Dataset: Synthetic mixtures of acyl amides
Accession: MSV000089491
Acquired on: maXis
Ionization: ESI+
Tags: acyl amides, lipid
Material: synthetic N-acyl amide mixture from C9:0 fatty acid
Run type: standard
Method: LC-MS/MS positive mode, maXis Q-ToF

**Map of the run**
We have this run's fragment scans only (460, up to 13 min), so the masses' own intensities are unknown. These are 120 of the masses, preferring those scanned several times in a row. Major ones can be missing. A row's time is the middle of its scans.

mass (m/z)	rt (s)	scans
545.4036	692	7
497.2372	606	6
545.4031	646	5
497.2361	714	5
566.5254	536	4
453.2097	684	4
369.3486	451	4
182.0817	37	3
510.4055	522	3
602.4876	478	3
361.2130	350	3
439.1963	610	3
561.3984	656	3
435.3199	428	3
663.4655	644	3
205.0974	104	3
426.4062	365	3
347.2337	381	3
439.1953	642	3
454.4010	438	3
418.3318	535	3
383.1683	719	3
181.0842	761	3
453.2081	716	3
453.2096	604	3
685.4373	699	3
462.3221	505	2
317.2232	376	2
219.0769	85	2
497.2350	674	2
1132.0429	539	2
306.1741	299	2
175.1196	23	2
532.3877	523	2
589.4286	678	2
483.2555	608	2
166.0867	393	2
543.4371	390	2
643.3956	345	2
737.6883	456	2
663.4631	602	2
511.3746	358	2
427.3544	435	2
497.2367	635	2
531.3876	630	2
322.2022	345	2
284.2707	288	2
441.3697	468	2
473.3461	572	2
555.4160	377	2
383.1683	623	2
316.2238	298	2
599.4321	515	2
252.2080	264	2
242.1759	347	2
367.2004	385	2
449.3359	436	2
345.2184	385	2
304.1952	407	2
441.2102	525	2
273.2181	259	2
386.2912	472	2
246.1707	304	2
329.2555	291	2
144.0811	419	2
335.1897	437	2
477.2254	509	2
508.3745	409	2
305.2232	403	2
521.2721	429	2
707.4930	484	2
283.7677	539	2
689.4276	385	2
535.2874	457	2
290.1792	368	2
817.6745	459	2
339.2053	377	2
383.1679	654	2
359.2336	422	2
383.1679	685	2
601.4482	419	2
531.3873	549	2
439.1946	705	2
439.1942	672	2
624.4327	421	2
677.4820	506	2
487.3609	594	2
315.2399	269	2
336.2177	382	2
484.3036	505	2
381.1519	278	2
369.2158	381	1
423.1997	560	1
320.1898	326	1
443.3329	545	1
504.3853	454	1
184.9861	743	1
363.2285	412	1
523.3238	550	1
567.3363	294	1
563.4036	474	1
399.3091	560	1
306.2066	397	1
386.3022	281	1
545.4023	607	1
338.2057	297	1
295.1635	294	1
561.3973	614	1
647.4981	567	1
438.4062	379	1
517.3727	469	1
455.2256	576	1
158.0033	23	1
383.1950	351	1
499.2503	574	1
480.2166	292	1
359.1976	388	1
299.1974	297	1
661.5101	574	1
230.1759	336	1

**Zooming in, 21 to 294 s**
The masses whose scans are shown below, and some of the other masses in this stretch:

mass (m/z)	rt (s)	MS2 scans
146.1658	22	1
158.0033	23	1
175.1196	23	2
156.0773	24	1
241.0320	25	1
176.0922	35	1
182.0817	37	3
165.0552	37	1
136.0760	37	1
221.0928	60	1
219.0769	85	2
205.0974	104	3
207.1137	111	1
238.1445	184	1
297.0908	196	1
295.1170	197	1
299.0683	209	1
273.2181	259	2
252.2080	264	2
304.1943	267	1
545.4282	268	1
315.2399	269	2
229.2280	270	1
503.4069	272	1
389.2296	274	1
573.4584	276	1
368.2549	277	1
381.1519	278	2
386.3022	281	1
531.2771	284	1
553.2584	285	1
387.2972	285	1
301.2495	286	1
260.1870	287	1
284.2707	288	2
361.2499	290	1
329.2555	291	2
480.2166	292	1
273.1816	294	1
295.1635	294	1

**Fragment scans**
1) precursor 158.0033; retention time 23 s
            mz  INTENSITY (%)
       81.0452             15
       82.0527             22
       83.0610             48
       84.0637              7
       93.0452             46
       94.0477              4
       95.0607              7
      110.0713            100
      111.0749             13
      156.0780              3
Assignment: Unknown.

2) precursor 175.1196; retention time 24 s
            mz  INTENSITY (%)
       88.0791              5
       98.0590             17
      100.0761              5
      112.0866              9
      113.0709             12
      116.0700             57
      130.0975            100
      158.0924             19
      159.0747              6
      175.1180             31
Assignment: Likely Arginine, NC(N)=NCCCC(N)C(=O)O (C6H14N4O2, [M+H]+). Likely class: Carboxylic acids and derivatives.
Peaks: 100.0761 C5H10NO+ (CH5N3O lost); 112.0866 C5H10N3+ (CH5NO2 lost); 113.0709 C5H9N2O+ (CH6N2O lost); 130.0975 C5H12N3O+ (CH3NO lost); 158.0924 C6H12N3O2+ (NH3 lost); 175.1180 precursor
Possible structures for C6H14N4O2 [M+H]+ (probability): Arginine, NC(N)=NCCCC(N)C(=O)O (0.89); something else (0.11)

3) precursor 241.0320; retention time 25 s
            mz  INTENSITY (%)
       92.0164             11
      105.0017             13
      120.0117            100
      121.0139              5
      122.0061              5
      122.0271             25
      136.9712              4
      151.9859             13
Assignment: Tentative: Cystine (C6H12N2O4S2, [M+H]+), NC(CSSCC(N)C(=O)O)C(=O)O, or a close isomer.
Peaks: 92.0164 C2H6NOS+ (C4H7NO3S lost); 105.0017 C3H5O2S+ (C3H8N2O2S lost); 120.0117 C3H6NO2S+ (C3H7NO2S lost); 122.0271 C3H8NO2S+ (C3H5NO2S lost)

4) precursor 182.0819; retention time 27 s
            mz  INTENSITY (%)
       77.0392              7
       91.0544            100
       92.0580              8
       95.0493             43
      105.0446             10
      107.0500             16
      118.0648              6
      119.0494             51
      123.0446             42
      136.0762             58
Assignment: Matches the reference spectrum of Tyrosine. Formula C9H11NO3, ion [M+H]+, structure NC(Cc1ccc(O)cc1)C(=O)O.
Peaks: 77.0392 C6H5+ phenyl; 91.0544 C7H7+ benzyl/tropylium; 95.0493 C6H7O+ from *c1ccc(O)cc1; 107.0500 C7H7O+ hydroxybenzyl; 118.0648 C8H8N+ (CH2O2 + H2O lost); 119.0494 C8H7O+ (CH5NO2 lost); 123.0446 C7H7O2+ (C2H5NO lost); 136.0762 C8H10NO+ tyrosine immonium

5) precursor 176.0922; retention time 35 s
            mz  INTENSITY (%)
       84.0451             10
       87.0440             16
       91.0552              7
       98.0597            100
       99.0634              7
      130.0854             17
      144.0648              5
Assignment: Ion C7H14NO4+, likely [M+H]+ of C7H13NO4; structure open.
Peaks: 84.0451 C4H6NO+ (C3H8O3 lost); 87.0440 C4H7O2+ (C3H7NO2 lost); 98.0597 C5H8NO+ (C2H6O3 lost)

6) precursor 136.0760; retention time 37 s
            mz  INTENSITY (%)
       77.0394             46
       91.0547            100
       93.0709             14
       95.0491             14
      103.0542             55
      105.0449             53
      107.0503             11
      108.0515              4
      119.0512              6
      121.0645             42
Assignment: Composition C8H10NO+; not identified further. May be an in-source fragment.
Peaks: 77.0394 C6H5+ (C2H5NO lost); 91.0547 C7H7+ (CH3NO lost); 93.0709 C7H9+ (HNCO lost); 95.0491 C6H7O+ (C2H3N lost)

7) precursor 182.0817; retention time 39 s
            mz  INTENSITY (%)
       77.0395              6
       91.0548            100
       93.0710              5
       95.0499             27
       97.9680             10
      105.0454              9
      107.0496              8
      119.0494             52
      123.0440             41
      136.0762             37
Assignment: Putatively Tyrosine (C9H11NO3, [M+H]+): NC(Cc1ccc(O)cc1)C(=O)O.
Peaks: 77.0395 C6H5+ phenyl; 91.0548 C7H7+ benzyl/tropylium; 95.0499 C6H7O+ from *c1ccc(O)cc1; 107.0496 C7H7O+ hydroxybenzyl; 119.0494 C8H7O+ (CH5NO2 lost); 123.0440 C7H7O2+ (C2H5NO lost); 136.0762 C8H10NO+ tyrosine immonium

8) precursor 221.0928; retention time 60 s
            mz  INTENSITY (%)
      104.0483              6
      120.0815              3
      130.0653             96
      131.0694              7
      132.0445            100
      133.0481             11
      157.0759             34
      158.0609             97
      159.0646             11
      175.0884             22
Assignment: Ion C11H13N2O3+, likely [M+H]+ of C11H12N2O3; structure open.
Peaks: 130.0653 C9H8N+ (C2H5NO3 lost); 132.0445 C8H6NO+ (C3H7NO2 lost); 157.0759 C10H9N2+ (CH2O2 + H2O lost); 158.0609 C10H8NO+ (CH5NO2 lost)
Possible structures for C11H12N2O3 [M+H]+ (probability): Oxindolylalanine, NC(CC1C(=O)Nc2ccccc21)C(=O)O (0.39); 2-amino-3-(3-hydroxyindol-3-yl)propanoic acid, NC(CC1(O)C=Nc2ccccc21)C(=O)O (0.05); 2-(3-amino-2-oxo-3,4-dihydro-1H-quinolin-4-yl)acetic acid, NC1C(=O)Nc2ccccc2C1CC(=O)O (0.04); NC1CC2(O)C(O)c3ccccc3N2C1=O (in silico) (0.03); something else (0.49)

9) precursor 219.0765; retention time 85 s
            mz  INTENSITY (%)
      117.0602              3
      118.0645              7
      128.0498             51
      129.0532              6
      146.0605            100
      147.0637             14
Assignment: Ion C11H11N2O3+, likely [M+H]+ of C11H10N2O3; structure open.
Peaks: 118.0645 C8H8N+ (C3H3NO3 lost); 128.0498 C9H6N+ (C2H5NO3 lost); 146.0605 C9H8NO+ (C2H3NO2 lost)

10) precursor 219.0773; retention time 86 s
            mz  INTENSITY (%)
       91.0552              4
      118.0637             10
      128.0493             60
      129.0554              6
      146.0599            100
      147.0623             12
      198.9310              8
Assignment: Ion C11H11N2O3+, likely [M+H]+ of C11H10N2O3; structure open.
Peaks: 91.0552 C7H7+ (C4H4N2O3 lost); 128.0493 C9H6N+ (C2H5NO3 lost); 146.0599 C9H8NO+ (C2H3NO2 lost)

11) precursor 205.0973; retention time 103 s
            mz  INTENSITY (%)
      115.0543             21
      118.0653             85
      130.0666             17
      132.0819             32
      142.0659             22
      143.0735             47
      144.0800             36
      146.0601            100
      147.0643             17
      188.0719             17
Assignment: [M+H]+, C11H12N2O2, c1ccc2[nH]cc(CC(N)C(=O)O)c2c1, Tryptophan [level 2] Isomers are not excluded.
Peaks: 115.0543 C9H7+ (C2H6N2O2 lost); 118.0653 C8H8N+ from *c1c[nH]c2ccccc12; 132.0819 C9H10N+ from *Cc1c[nH]c2ccccc12; 142.0659 C10H8N+ (CH5NO2 lost); 143.0735 C10H9N+•; 146.0601 C9H8NO+ (C2H5NO lost); 188.0719 C11H10NO2+ (NH3 lost)

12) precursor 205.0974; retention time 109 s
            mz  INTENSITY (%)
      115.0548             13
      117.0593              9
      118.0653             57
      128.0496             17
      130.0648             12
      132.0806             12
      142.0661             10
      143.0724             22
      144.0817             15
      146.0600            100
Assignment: Level 2: Tryptophan | C11H12N2O2 | [M+H]+ | NC(Cc1c[nH]c2ccccc12)C(=O)O No standard was run, so an isomer is possible.
Peaks: 115.0548 C9H7+ (C2H6N2O2 lost); 118.0653 C8H8N+ from *c1c[nH]c2ccccc12; 130.0648 C9H8N+ indolylmethyl (quinolinium); 132.0806 C9H10N+ from *Cc1c[nH]c2ccccc12; 142.0661 C10H8N+ (CH5NO2 lost); 143.0724 C10H9N+•; 144.0817 C10H10N+ (CH3NO2 lost); 146.0600 C9H8NO+ (C2H5NO lost)

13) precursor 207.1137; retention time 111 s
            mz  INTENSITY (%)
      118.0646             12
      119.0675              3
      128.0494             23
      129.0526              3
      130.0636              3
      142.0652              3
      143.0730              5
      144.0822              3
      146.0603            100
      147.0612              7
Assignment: Composition C11H15N2O2+; not identified further.
Peaks: 118.0646 C8H8N+ (C3H7NO2 lost); 128.0494 C9H6N+; 146.0603 C9H8NO+ (C2H7NO lost)

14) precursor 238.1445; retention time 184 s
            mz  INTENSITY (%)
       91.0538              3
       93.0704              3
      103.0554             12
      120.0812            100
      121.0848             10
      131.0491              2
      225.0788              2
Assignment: Ion C13H20NO3+, likely [M+H]+ of C13H19NO3; structure open.
Peaks: 103.0554 C8H7+ (C5H13NO3 lost); 120.0812 C8H10N+ (C5H10O3 lost)

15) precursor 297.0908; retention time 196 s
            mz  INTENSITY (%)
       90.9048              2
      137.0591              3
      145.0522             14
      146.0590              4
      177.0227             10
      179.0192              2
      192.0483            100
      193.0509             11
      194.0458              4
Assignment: Formula candidates: C13H17N2O4S+ 0.34.

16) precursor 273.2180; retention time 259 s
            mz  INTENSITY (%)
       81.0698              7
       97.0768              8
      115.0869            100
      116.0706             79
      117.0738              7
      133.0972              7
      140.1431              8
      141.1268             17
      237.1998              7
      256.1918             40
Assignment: [M+H]+, C14H28N2O3, C(CCC)CCCCC(=O)NC(CCCN)C(=O)O, Ornithine-C9:0 [level 2] Isomers are not excluded.
Peaks: 81.0698 C6H9+ (C8H20N2O3 lost); 97.0768 C5H9N2+ (C9H20O3 lost); 115.0869 C5H11N2O+ (C9H18O2 lost); 116.0706 C5H10NO2+ from *C(CCCN)C(=O)O; 133.0972 C5H13N2O2+ from *NC(CCCN)C(=O)O; 141.1268 C9H17O+ from *C(=O)CCCCCCCC; 256.1918 C14H26NO3+ (NH3 lost)

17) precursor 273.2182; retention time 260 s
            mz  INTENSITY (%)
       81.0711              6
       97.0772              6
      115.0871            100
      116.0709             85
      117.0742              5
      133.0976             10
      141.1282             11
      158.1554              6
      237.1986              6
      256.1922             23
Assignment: Neutral formula C14H28N2O3 ([M+H]+); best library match Ornithine-C9:0, SMILES CCCCCCCCC(=O)NC(CCCN)C(=O)O.
Peaks: 81.0711 C6H9+ (C8H20N2O3 lost); 97.0772 C5H9N2+ (C9H20O3 lost); 115.0871 C5H11N2O+ (C9H18O2 lost); 116.0709 C5H10NO2+ from *C(CCCN)C(=O)O; 133.0976 C5H13N2O2+ from *NC(CCCN)C(=O)O; 141.1282 C9H17O+ from *C(=O)CCCCCCCC; 158.1554 C9H20NO+ from *NC(=O)CCCCCCCC; 256.1922 C14H26NO3+ (NH3 lost)

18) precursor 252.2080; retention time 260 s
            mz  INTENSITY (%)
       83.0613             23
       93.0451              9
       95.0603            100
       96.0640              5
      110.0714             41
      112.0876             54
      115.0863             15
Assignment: Ion C14H26N3O+, likely [M+H]+ of C14H25N3O; structure open.
Peaks: 83.0613 C4H7N2+ (C10H19NO lost); 93.0451 C5H5N2+ (C9H21NO lost); 95.0603 C5H7N2+ (C9H19NO lost); 110.0714 C5H8N3+ (C9H18O lost); 112.0876 C5H10N3+ (C9H16O lost); 115.0863 C5H11N2O+ (C9H15N lost)

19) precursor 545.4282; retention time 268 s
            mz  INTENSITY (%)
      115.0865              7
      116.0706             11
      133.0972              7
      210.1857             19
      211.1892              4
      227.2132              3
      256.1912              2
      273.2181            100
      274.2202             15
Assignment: Possibly a dimer of the ion at 273.2181. Small ions: 133.0972 C5H13N2O2+, 116.0706 C5H10NO2+, 115.0865 C5H11N2O+.

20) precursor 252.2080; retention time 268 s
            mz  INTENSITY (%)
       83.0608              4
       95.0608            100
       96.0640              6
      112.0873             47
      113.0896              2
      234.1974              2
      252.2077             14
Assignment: Composition C14H26N3O+; not identified further.
Peaks: 95.0608 C5H7N2+ (C9H19NO lost); 112.0873 C5H10N3+ (C9H16O lost); 252.2077 precursor

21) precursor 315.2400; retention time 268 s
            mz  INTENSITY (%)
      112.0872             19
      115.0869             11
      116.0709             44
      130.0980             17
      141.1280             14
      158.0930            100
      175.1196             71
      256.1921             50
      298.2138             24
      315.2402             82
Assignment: Ion C15H31N4O3+, likely [M+H]+ of C15H30N4O3; structure open.
Peaks: 112.0872 C5H10N3+; 115.0869 C5H11N2O+; 116.0709 C5H10NO2+ (C10H21N3O lost); 130.0980 C5H12N3O+ (C10H19NO2 lost); 141.1280 C9H17O+ (C6H14N4O2 lost); 158.0930 C6H12N3O2+ (C9H19NO lost); 175.1196 C6H15N4O2+ (C9H16O lost); 256.1921 C14H26NO3+ (CH5N3 lost); 298.2138 C15H28N3O3+ (NH3 lost); 315.2402 precursor

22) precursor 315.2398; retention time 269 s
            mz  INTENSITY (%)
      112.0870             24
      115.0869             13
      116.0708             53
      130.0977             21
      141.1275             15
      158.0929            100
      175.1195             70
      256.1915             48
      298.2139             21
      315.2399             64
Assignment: Ion C15H31N4O3+, likely [M+H]+ of C15H30N4O3; structure open.
Peaks: 112.0870 C5H10N3+; 115.0869 C5H11N2O+; 116.0708 C5H10NO2+ (C10H21N3O lost); 130.0977 C5H12N3O+ (C10H19NO2 lost); 141.1275 C9H17O+ (C6H14N4O2 lost); 158.0929 C6H12N3O2+ (C9H19NO lost); 175.1195 C6H15N4O2+ (C9H16O lost); 256.1915 C14H26NO3+ (CH5N3 lost); 298.2139 C15H28N3O3+ (NH3 lost); 315.2399 precursor

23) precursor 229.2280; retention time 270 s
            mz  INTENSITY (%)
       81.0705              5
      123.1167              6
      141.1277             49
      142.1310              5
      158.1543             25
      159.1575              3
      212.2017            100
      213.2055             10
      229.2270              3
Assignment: Ion C13H29N2O+, likely [M+H]+ of C13H28N2O; structure open. Likely class: Carboximidic acids and derivatives.
Peaks: 81.0705 C6H9+; 123.1167 C9H15+; 141.1277 C9H17O+ (C4H12N2 lost); 158.1543 C9H20NO+ (C4H9N lost); 212.2017 C13H26NO+ (NH3 lost); 229.2270 precursor
Possible structures for C13H28N2O [M+H]+ (probability): N-(4-aminobutyl)nonanamide, CCCCCCCCC(=O)NCCCCN (in silico) (0.12); something else (0.88)

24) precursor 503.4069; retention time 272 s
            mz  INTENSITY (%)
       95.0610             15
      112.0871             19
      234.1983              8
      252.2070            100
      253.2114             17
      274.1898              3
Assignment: Possibly a dimer of the ion at 252.2070. Small ions: 112.0871 C5H10N3+, 95.0610 C5H7N2+.

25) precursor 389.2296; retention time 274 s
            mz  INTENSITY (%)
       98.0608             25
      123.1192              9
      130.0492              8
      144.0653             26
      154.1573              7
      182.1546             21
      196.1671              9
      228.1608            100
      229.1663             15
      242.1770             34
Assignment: Best ion formula, uncertain: C18H33N2O7+.
Peaks: 98.0608 C5H8NO+; 144.0653 C6H10NO3+; 182.1546 C11H20NO+; 228.1608 C12H22NO3+ (C6H11NO4 lost)

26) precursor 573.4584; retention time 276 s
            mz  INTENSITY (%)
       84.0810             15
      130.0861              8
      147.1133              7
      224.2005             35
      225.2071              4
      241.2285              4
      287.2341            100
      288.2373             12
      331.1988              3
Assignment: Possibly a dimer of the ion at 287.2341. Small ions: 147.1133 C6H15N2O2+, 84.0810 C5H10N+.

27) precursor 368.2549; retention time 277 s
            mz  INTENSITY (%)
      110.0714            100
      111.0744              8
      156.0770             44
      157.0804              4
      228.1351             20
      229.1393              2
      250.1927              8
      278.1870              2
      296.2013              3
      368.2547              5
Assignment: Best ion formula, uncertain: C19H34N3O4+. Likely class: Carboxylic acids and derivatives.
Peaks: 110.0714 C5H8N3+; 156.0770 C6H10N3O2+; 228.1351 C10H18N3O3+ (C9H16O lost); 250.1927 C14H24N3O+ (C5H10O3 lost); 368.2547 precursor

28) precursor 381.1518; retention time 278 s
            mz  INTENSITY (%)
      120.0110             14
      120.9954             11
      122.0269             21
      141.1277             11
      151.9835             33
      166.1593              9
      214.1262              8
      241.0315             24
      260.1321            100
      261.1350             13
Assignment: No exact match. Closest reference: a known compound, CCCCCC(C)NC(CSSCC(N)C(=O)O)C(=O)O ([M+H]+ 339.1407), shifted by +42.0106 (+C2H2O). That gives C15H28N2O5S2 ([M+H]+). Treat the relationship as a lead only.
Peaks: 120.0110 C3H6NO2S+; 122.0269 C3H8NO2S+; 151.9835 C3H6NO2S2+; 214.1262 C11H20NOS+ (C4H9NO4S lost); 241.0315 C6H13N2O4S2+ (C9H16O lost); 260.1321 C12H22NO3S+ (C3H7NO2S lost)

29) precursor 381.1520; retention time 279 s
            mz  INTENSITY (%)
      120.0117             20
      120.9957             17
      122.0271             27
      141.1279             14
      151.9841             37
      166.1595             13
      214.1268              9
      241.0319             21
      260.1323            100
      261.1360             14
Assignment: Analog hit: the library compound | CCCCCC(C)NC(CSSCC(N)C(=O)O)C(=O)O | [M+H]+ | delta +42.0106 | +C2H2O. So [M+H]+ of C15H28N2O5S2. The scaffold is a hypothesis.
Peaks: 120.0117 C3H6NO2S+; 122.0271 C3H8NO2S+; 151.9841 C3H6NO2S2+; 214.1268 C11H20NOS+ (C4H9NO4S lost); 241.0319 C6H13N2O4S2+ (C9H16O lost); 260.1323 C12H22NO3S+ (C3H7NO2S lost)

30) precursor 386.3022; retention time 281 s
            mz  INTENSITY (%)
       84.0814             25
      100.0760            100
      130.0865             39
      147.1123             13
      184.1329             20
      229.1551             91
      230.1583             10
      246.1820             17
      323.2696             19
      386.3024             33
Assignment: Ion C20H40N3O4+, likely [M+H]+ of C20H39N3O4; structure open.
Peaks: 84.0814 C5H10N+; 100.0760 C5H10NO+; 130.0865 C6H12NO2+; 147.1123 C6H15N2O2+; 184.1329 C10H18NO2+; 229.1551 C11H21N2O3+ (C9H19NO lost); 246.1820 C11H24N3O3+ (C9H16O lost); 323.2696 C19H35N2O2+ (CH5NO2 lost); 386.3024 precursor

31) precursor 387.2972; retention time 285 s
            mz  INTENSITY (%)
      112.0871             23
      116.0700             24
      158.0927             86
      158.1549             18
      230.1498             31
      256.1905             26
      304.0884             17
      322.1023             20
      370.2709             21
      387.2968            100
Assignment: Best ion formula, uncertain: C19H39N4O4+.
Peaks: 112.0871 C5H10N3+; 158.0927 C6H12N3O2+; 158.1549 C9H20NO+; 230.1498 C10H20N3O3+ (C9H19NO lost); 370.2709 C19H36N3O4+ (NH3 lost); 387.2968 precursor

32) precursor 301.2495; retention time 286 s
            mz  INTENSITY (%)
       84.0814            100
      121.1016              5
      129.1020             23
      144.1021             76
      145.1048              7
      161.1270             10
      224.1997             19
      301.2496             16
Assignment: Tentatively Lys-C10:0, CCCCCCCCCC(=O)NC(CCCCN)C(=O)O or a related isomer (C16H32N2O3, [M+H]+).
Peaks: 84.0814 C5H10N+; 121.1016 C9H13+; 129.1020 C6H13N2O+ (C10H20O2 lost); 144.1021 C7H14NO2+ (C9H19NO lost); 301.2496 precursor
Possible structures for C16H32N2O3 [M+H]+ (probability): Lys-C10:0, CCCCCCCCCC(=O)NC(CCCCN)C(=O)O (0.31); something else (0.69)

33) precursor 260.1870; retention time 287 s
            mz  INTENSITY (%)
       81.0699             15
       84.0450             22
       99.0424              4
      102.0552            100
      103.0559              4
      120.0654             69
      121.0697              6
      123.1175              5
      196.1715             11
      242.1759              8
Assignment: Composition C13H26NO4+; not identified further.
Peaks: 81.0699 C6H9+ (C7H17NO4 lost); 84.0450 C4H6NO+ (C9H20O3 lost); 102.0552 C4H8NO2+ (C9H18O2 lost); 120.0654 C4H10NO3+ (C9H16O lost); 123.1175 C9H15+ (C4H11NO4 lost); 242.1759 C13H24NO3+ (H2O lost)

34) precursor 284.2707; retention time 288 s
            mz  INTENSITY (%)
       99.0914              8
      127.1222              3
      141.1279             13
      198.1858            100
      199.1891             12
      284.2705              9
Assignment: Likely N-(3-piperazin-1-ylpropyl)nonanamide, CCCCCCCCC(=O)NCCCN1CCNCC1 (C16H33N3O, [M+H]+).
Peaks: 99.0914 C5H11N2+ from *CN1CCNCC1; 141.1279 C9H17O+ from *C(=O)CCCCCCCC; 198.1858 C12H24NO+ from *CCCNC(=O)CCCCCCCC; 284.2705 precursor
Possible structures for C16H33N3O [M+H]+ (probability): N-(3-piperazin-1-ylpropyl)nonanamide, CCCCCCCCC(=O)NCCCN1CCNCC1 (0.73); something else (0.27)

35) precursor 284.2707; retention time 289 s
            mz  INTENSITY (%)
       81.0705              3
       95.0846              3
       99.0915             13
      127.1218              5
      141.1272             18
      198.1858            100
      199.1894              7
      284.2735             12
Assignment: Likely N-(3-piperazin-1-ylpropyl)nonanamide, CCCCCCCCC(=O)NCCCN1CCNCC1 (C16H33N3O, [M+H]+).
Peaks: 99.0915 C5H11N2+ from *CN1CCNCC1; 141.1272 C9H17O+ from *C(=O)CCCCCCCC; 198.1858 C12H24NO+ from *CCCNC(=O)CCCCCCCC; 284.2735 precursor
Possible structures for C16H33N3O [M+H]+ (probability): N-(3-piperazin-1-ylpropyl)nonanamide, CCCCCCCCC(=O)NCCCN1CCNCC1 (0.73); something else (0.27)

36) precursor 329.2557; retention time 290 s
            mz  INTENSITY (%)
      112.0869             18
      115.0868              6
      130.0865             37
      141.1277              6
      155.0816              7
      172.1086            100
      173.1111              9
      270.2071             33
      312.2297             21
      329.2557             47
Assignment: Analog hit: a known compound | CCCCCCCCC(=O)NC(CCCN=C(N)N)C(=O)O | [M+H]+ | delta +14.0157 | +CH2. Ion C16H33N4O3+, neutral C16H32N4O3. Reads as one more CH2 (methylated form or homolog). The formula is firmer than the structure.
Peaks: 112.0869 C5H10N3+; 115.0868 C5H11N2O+; 130.0865 C6H12NO2+ (C10H21N3O lost); 141.1277 C9H17O+ (C7H16N4O2 lost); 155.0816 C7H11N2O2+ (C9H22N2O lost); 172.1086 C7H14N3O2+ (C9H19NO lost); 270.2071 C15H28NO3+ (CH5N3 lost); 312.2297 C16H30N3O3+ (NH3 lost); 329.2557 precursor

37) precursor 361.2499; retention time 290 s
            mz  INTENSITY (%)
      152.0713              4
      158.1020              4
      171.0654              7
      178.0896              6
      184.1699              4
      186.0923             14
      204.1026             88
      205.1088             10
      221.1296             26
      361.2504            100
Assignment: Best ion formula, uncertain: C21H33N2O3+.
Peaks: 152.0713 C8H10NO2+; 184.1699 C11H22NO+ (C10H11NO2 lost); 186.0923 C12H12NO+ (C9H21NO2 lost); 204.1026 C12H14NO2+ (C9H19NO lost); 221.1296 C12H17N2O2+ (C9H16O lost); 361.2504 precursor

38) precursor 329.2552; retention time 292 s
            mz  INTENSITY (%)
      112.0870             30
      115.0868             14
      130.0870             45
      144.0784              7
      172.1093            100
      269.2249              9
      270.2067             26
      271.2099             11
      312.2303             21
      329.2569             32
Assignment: Ion C16H33N4O3+, likely [M+H]+ of C16H32N4O3; structure open.
Peaks: 112.0870 C5H10N3+; 115.0868 C5H11N2O+; 130.0870 C6H12NO2+ (C10H21N3O lost); 172.1093 C7H14N3O2+ (C9H19NO lost); 270.2067 C15H28NO3+ (CH5N3 lost); 329.2569 precursor
Possible structures for C16H32N4O3 [M+H]+ (probability): CCCCCCCCC(=O)NC(CCCN=C(N)N)C(=O)OC (in silico) (0.14); something else (0.86)

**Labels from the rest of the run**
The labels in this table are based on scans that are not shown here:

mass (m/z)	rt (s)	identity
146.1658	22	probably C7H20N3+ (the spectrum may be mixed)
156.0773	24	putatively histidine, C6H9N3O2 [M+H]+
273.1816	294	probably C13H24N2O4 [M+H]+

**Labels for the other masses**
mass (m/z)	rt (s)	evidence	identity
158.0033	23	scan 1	no label
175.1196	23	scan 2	likely Arginine, C6H14N4O2 [M+H]+
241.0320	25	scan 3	tentatively Cystine or an isomer, C6H12N2O4S2 [M+H]+
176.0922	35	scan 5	probably C7H13NO4 [M+H]+
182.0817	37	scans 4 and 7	putatively Tyrosine, C9H11NO3 [M+H]+
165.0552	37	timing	probably [M+H-NH3]+ of the molecule that gives 182.0817 (putatively Tyrosine)
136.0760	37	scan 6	C8H10NO+
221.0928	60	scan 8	probably C11H12N2O3 [M+H]+
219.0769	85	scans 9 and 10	probably C11H10N2O3 [M+H]+
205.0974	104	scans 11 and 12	putatively Tryptophan, C11H12N2O2 [M+H]+
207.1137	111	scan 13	C11H15N2O2+
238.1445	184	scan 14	probably C13H19NO3 [M+H]+
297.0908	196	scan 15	no label
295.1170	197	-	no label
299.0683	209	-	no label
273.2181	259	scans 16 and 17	putatively Ornithine-C9:0, C14H28N2O3 [M+H]+
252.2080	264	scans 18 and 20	probably C14H25N3O [M+H]+
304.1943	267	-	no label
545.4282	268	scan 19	no label
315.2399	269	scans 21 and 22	probably C15H30N4O3 [M+H]+
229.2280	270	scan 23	probably C13H28N2O [M+H]+
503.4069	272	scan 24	no label
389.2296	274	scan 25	tentatively C18H33N2O7+
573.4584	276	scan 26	no label
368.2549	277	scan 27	tentatively C19H34N3O4+
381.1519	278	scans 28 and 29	probably C15H28N2O5S2 [M+H]+
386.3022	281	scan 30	probably C20H39N3O4 [M+H]+
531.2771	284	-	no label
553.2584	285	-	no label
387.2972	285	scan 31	tentatively C19H39N4O4+
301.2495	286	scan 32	tentatively Lys-C10:0 or an isomer, C16H32N2O3 [M+H]+
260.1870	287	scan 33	C13H26NO4+
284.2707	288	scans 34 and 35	likely N-(3-piperazin-1-ylpropyl)nonanamide, C16H33N3O [M+H]+
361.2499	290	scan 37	tentatively C21H33N2O3+
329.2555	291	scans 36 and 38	probably C16H32N4O3 [M+H]+
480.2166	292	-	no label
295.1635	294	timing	probably [M+Na]+ of the molecule that gives 273.1816 (C13H24N2O4)

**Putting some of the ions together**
- At 37 s, 2 masses probably come from one molecule, putatively Tyrosine (C9H11NO3): 182.0817 [M+H]+ and 165.0552 [M+H-NH3]+.
- At 294 s, 2 masses probably come from one molecule, C13H24N2O4: 273.1816 [M+H]+ and 295.1635 [M+Na]+.